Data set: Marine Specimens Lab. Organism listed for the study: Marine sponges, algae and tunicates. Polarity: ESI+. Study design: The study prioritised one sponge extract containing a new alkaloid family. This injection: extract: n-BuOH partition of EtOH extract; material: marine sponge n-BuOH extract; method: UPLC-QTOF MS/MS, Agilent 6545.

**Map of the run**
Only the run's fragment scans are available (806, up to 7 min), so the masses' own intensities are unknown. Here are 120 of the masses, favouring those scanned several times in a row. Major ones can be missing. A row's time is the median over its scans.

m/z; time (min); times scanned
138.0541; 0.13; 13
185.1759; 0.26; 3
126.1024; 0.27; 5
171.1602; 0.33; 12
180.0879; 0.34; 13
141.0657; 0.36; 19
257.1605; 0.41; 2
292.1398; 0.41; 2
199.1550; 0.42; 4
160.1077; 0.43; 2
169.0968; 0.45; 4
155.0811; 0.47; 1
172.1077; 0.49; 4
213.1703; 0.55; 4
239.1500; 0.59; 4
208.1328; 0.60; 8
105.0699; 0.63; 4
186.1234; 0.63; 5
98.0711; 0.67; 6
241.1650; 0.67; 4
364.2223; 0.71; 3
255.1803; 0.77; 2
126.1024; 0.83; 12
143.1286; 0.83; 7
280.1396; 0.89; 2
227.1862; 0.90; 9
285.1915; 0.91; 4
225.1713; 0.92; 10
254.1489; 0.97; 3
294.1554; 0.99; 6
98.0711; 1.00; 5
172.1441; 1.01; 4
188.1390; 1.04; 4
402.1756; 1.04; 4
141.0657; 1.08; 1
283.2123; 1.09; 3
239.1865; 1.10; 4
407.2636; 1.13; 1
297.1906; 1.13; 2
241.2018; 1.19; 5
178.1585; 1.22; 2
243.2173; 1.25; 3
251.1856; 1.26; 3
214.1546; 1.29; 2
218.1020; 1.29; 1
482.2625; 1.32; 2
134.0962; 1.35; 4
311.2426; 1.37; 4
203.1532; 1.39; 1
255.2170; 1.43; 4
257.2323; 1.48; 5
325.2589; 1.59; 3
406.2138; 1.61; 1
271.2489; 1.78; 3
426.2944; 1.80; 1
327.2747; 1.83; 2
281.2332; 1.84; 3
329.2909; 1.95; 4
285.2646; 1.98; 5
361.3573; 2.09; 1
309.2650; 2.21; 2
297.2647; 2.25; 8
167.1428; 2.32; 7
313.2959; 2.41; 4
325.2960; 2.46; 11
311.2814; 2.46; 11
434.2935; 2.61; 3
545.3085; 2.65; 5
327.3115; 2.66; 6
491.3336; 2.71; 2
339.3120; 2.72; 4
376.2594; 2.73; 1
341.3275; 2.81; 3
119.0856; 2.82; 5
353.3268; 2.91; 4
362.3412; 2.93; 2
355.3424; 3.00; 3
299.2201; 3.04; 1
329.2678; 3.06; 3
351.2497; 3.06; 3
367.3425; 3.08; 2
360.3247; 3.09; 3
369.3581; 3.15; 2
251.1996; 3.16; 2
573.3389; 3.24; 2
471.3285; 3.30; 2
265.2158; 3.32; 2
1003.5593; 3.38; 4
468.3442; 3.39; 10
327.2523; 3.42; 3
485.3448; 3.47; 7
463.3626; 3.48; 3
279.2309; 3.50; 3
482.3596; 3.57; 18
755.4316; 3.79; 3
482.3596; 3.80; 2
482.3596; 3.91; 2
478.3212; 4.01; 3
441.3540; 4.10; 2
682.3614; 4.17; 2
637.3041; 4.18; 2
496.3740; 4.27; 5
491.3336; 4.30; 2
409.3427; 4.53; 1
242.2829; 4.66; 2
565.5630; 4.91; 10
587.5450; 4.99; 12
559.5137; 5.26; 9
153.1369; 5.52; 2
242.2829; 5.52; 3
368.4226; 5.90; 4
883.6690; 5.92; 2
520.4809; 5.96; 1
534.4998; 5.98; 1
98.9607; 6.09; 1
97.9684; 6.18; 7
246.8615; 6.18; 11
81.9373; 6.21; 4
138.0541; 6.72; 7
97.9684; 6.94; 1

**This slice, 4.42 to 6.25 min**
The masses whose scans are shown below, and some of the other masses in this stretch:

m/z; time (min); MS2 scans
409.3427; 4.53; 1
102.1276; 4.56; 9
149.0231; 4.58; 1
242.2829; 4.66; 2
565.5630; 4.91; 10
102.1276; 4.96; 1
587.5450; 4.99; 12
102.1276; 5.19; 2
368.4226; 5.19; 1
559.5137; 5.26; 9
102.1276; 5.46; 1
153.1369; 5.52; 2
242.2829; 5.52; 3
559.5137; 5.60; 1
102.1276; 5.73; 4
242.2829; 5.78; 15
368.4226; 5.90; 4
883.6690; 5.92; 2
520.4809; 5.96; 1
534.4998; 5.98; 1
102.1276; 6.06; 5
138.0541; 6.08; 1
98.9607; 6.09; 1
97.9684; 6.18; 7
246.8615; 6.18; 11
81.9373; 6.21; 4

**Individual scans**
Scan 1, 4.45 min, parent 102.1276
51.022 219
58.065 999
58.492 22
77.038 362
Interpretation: C6H16N+; most likely C6H15N as [M+H]+. No structure assigned.
Peak assignments: 58.065 C3H8N+ loss of C3H8
Chance of each structure: Triethylamine, CCN(CC)CC as [M+H]+ (0.40) | trimethyl(propyl)azanium, CCC[N+](C)(C)C as [M]+ (0.22) | N,N-dimethylbutylamine, CCCCN(C)C as [M+H]+ (0.05) | diethyl(dimethyl)azanium, CC[N+](C)(C)CC as [M]+ (0.04) | not listed (0.29)

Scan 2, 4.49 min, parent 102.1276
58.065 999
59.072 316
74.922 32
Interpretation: C6H16N+; most likely C6H15N as [M+H]+. No structure assigned. Class: Organonitrogen compounds.
Peak assignments: 58.065 C3H8N+ loss of C3H8
Chance of each structure for C6H15N [M+H]+: Triethylamine, CCN(CC)CC (0.35) | Dipropylamine, CCCNCCC (0.07) | hexylamine, CCCCCCN (0.06) | not listed (0.52)

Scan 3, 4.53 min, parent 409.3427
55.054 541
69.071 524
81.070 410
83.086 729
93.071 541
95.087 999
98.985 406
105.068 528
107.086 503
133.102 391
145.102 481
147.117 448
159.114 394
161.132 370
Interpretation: Composition C29H45O+; not identified further. Class: Steroids and steroid derivatives.
Peak assignments: 55.054 C4H7+ | 69.071 C5H9+ | 81.070 C6H9+ | 83.086 C6H11+ | 93.071 C7H9+ | 105.068 C8H9+ | 107.086 C8H11+ | 133.102 C10H13+ | 145.102 C11H13+ | 147.117 C11H15+ | 161.132 C12H17+

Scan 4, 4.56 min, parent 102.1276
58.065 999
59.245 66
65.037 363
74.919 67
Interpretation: C6H16N+; most likely C6H15N as [M+H]+. No structure assigned. Class: Organonitrogen compounds.
Peak assignments: 58.065 C3H8N+ loss of C3H8
Chance of each structure for C6H15N [M+H]+: Triethylamine, CCN(CC)CC (0.38) | 1,3-Dimethylbutylamine, CC(C)CC(C)N (0.12) | Dipropylamine, CCCNCCC (0.12) | not listed (0.38)

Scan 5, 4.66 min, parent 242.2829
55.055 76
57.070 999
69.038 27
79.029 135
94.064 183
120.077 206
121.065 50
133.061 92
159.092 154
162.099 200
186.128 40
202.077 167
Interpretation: Composition C16H36N+; not identified further. Much of the strong signal is not assigned to this ion.

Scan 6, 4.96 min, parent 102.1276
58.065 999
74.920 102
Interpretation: C6H16N+; most likely C6H15N as [M+H]+. No structure assigned. Class: Organonitrogen compounds. A better scan would help confirm this.
Peak assignments: 58.065 C3H8N+ loss of C3H8
Chance of each structure for C6H15N [M+H]+: Triethylamine, CCN(CC)CC (0.35) | 1,3-Dimethylbutylamine, CC(C)CC(C)N (0.09) | Dipropylamine, CCCNCCC (0.09) | N,N-dimethylbutylamine, CCCCN(C)C (0.06) | hexylamine, CCCCCCN (0.05) | not listed (0.36)

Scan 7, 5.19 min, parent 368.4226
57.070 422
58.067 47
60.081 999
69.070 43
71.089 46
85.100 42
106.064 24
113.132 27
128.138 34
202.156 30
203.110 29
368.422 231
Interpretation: [M]+ of C25H54N; probably docosyl(trimethyl)azanium, CCCCCCCCCCCCCCCCCCCCCC[N+](C)(C)C or a near isomer. Class: Organonitrogen compounds.
Peak assignments: 57.070 C4H9+ | 60.081 C3H10N+ | 69.070 C5H9+ | 85.100 C6H13+ | 368.422 C25H54N+ (precursor)

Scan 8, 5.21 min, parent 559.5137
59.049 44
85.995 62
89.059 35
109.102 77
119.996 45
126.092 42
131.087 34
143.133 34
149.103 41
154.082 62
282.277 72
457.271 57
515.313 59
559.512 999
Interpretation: Composition C34H68N2NaO2+; not identified further. Another ion of the same compound would help confirm this.

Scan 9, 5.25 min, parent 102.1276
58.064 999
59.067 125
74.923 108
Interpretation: C6H16N+; most likely C6H15N as [M+H]+. No structure assigned. Class: Organonitrogen compounds.
Peak assignments: 58.064 C3H8N+ loss of C3H8
Chance of each structure for C6H15N [M+H]+: Triethylamine, CCN(CC)CC (0.38) | 1,3-Dimethylbutylamine, CC(C)CC(C)N (0.13) | Dipropylamine, CCCNCCC (0.08) | not listed (0.41)

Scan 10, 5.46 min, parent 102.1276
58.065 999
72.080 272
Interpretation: Likely Triethylamine, CCN(CC)CC (C6H15N, [M+H]+). Class: Organonitrogen compounds.
Peak assignments: 58.065 C3H8N+ loss of C3H8 | 72.080 C4H10N+ loss of C2H6
Chance of each structure for C6H15N [M+H]+: Triethylamine, CCN(CC)CC (0.80) | not listed (0.20)

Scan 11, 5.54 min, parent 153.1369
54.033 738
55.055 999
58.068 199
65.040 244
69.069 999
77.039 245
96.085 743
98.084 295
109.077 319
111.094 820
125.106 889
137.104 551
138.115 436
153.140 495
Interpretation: Ion formula probably C9H17N2+.
Peak assignments: 54.033 C3H4N+ loss of C6H13N | 55.055 C4H7+ loss of C5H10N2 | 69.069 C5H9+ loss of C4H8N2 | 77.039 C6H5+ | 109.077 C6H9N2+ loss of C3H8 | 125.106 C7H13N2+ loss of C2H4 | 153.140 C9H17N2+ (precursor)

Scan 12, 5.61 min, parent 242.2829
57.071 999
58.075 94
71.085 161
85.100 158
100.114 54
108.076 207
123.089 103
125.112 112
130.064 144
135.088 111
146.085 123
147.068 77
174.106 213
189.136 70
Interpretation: Composition C16H36N+; not identified further. Class: Organonitrogen compounds.
Peak assignments: 57.071 C4H9+ | 71.085 C5H11+ | 85.100 C6H13+

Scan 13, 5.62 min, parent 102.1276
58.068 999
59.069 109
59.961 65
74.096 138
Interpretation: C6H16N+; most likely C6H15N as [M+H]+. No structure assigned. Much of the strong signal is not assigned to this ion.

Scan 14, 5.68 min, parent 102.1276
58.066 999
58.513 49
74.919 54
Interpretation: C6H16N+; most likely C6H15N as [M+H]+. No structure assigned. A better scan would help confirm this.
Peak assignments: 58.066 C3H8N+ loss of C3H8
Chance of each structure for C6H15N [M+H]+: Triethylamine, CCN(CC)CC (0.27) | 1,3-Dimethylbutylamine, CC(C)CC(C)N (0.11) | Dipropylamine, CCCNCCC (0.10) | not listed (0.52)

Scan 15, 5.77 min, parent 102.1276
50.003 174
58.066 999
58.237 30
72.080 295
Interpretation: C6H16N+; most likely C6H15N as [M+H]+. No structure assigned. Class: Organonitrogen compounds.
Peak assignments: 58.066 C3H8N+ loss of C3H8 | 72.080 C4H10N+ loss of C2H6
Chance of each structure for C6H15N [M+H]+: Triethylamine, CCN(CC)CC (0.38) | hexylamine, CCCCCCN (0.14) | 1,3-Dimethylbutylamine, CC(C)CC(C)N (0.09) | not listed (0.39)

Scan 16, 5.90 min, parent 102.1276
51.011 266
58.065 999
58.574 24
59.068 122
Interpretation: C6H16N+; most likely C6H15N as [M+H]+. No structure assigned. Class: Organonitrogen compounds.
Peak assignments: 58.065 C3H8N+ loss of C3H8
Chance of each structure for C6H15N [M+H]+: Triethylamine, CCN(CC)CC (0.38) | Dipropylamine, CCCNCCC (0.10) | 1,3-Dimethylbutylamine, CC(C)CC(C)N (0.09) | N,N-dimethylbutylamine, CCCCN(C)C (0.07) | not listed (0.36)

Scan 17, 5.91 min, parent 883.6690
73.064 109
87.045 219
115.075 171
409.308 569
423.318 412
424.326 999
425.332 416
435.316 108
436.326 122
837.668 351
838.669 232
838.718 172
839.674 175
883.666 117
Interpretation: Mass differences fit CH2O2 to 837.668. Fragments with one fitting formula: 87.045 C4H7O2+.

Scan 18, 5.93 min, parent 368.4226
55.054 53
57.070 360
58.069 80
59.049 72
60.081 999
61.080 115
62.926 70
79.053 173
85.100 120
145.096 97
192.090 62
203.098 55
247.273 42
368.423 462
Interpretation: [M]+ of C25H54N; probably docosyl(trimethyl)azanium, CCCCCCCCCCCCCCCCCCCCCC[N+](C)(C)C or a near isomer. Class: Organonitrogen compounds. A better scan would help confirm this.
Peak assignments: 55.054 C4H7+ | 57.070 C4H9+ | 60.081 C3H10N+ | 85.100 C6H13+ | 368.423 C25H54N+ (precursor)

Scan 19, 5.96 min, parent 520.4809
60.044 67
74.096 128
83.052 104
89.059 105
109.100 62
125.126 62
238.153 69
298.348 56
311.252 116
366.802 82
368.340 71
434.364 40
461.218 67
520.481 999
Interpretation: Fragments with one fitting formula: 89.059 C4H9O2+, 74.096 C4H12N+, 60.044 C2H6NO+. Commonly read as 89.059 (polyethylene glycol unit), though other structures fit.

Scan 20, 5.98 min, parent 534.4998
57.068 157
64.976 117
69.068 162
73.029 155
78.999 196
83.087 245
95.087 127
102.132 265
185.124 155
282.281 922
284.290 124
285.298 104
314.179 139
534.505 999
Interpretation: Fragments with one fitting formula: 95.087 C7H11+, 83.087 C6H11+, 73.029 C3H5O2+.

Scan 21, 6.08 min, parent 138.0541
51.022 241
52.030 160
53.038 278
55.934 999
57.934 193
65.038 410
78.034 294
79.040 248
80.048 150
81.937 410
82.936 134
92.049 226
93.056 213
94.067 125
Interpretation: Composition C7H8NO2+; not identified further. Class: Pyridines and derivatives.
Peak assignments: 51.022 C4H3+ loss of C3H5NO2 | 53.038 C4H5+ loss of C3H3NO2 | 65.038 C5H5+ loss of C2H3NO2 | 78.034 C5H4N+ loss of C2H4O2 | 92.049 C6H6N+ loss of CH2O2

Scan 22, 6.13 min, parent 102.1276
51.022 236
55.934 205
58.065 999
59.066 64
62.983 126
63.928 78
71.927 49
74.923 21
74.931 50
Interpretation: Tentatively Triethylamine, CCN(CC)CC (C6H15N, [M+H]+). Class: Organonitrogen compounds. A better scan would help confirm this.
Peak assignments: 58.065 C3H8N+ loss of C3H8
Chance of each structure: Triethylamine, CCN(CC)CC as [M+H]+ (0.62) | trimethyl(propyl)azanium, CCC[N+](C)(C)C as [M]+ (0.04) | not listed (0.34)

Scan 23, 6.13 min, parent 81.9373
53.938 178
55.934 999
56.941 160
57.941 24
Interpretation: Reads as inorganic or metal-containing ion.

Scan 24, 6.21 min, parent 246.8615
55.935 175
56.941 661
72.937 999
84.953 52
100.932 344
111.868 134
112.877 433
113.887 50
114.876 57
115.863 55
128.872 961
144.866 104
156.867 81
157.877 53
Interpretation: Reads as inorganic or metal-containing ion.

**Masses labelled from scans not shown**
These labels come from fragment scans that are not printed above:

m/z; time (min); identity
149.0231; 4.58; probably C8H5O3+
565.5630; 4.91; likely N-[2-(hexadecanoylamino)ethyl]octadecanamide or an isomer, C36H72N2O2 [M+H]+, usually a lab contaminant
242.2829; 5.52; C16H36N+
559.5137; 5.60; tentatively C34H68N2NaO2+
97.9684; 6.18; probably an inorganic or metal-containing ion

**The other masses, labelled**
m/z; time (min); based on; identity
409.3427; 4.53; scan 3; C29H45O+
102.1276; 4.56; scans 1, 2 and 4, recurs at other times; probably C6H15N [M+H]+ (perhaps background, or a peak's tail)
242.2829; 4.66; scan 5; probably C16H36N+ (the spectrum may be mixed)
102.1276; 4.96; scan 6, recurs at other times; probably C6H15N [M+H]+ (perhaps background, or a peak's tail)
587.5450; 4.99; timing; probably [M+Na]+ of the molecule that gives 565.5630 (likely N-[2-(hexadecanoylamino)ethyl]octadecanamide or an isomer), usually a lab contaminant
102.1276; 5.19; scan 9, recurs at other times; probably C6H15N [M+H]+ (perhaps background, or a peak's tail)
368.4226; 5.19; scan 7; likely docosyl(trimethyl)azanium or an isomer, C25H54N [M]+, usually a lab contaminant
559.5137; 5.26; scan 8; probably C34H68N2NaO2+
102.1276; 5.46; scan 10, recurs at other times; likely Triethylamine, C6H15N [M+H]+, usually a lab contaminant (perhaps background, or a peak's tail)
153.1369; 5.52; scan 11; tentatively C9H17N2+
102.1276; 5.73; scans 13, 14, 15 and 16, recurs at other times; probably C6H15N [M+H]+ (the spectrum may be mixed) (perhaps background, or a peak's tail)
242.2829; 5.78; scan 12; C16H36N+
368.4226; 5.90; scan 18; likely docosyl(trimethyl)azanium or an isomer, C25H54N [M]+, usually a lab contaminant
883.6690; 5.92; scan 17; unassigned
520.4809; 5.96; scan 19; unassigned
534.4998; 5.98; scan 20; unassigned
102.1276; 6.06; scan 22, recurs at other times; tentatively Triethylamine, C6H15N [M+H]+, usually a lab contaminant (perhaps background, or a peak's tail)
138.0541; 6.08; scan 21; C7H8NO2+
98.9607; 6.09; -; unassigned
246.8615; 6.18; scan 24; probably an inorganic or metal-containing ion
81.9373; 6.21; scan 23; probably an inorganic or metal-containing ion

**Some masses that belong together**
- At 4.91 min, 2 masses probably come from one molecule, likely N-[2-(hexadecanoylamino)ethyl]octadecanamide or an isomer (C36H72N2O2), usually a lab contaminant: 565.5630 [M+H]+ and 587.5450 [M+Na]+.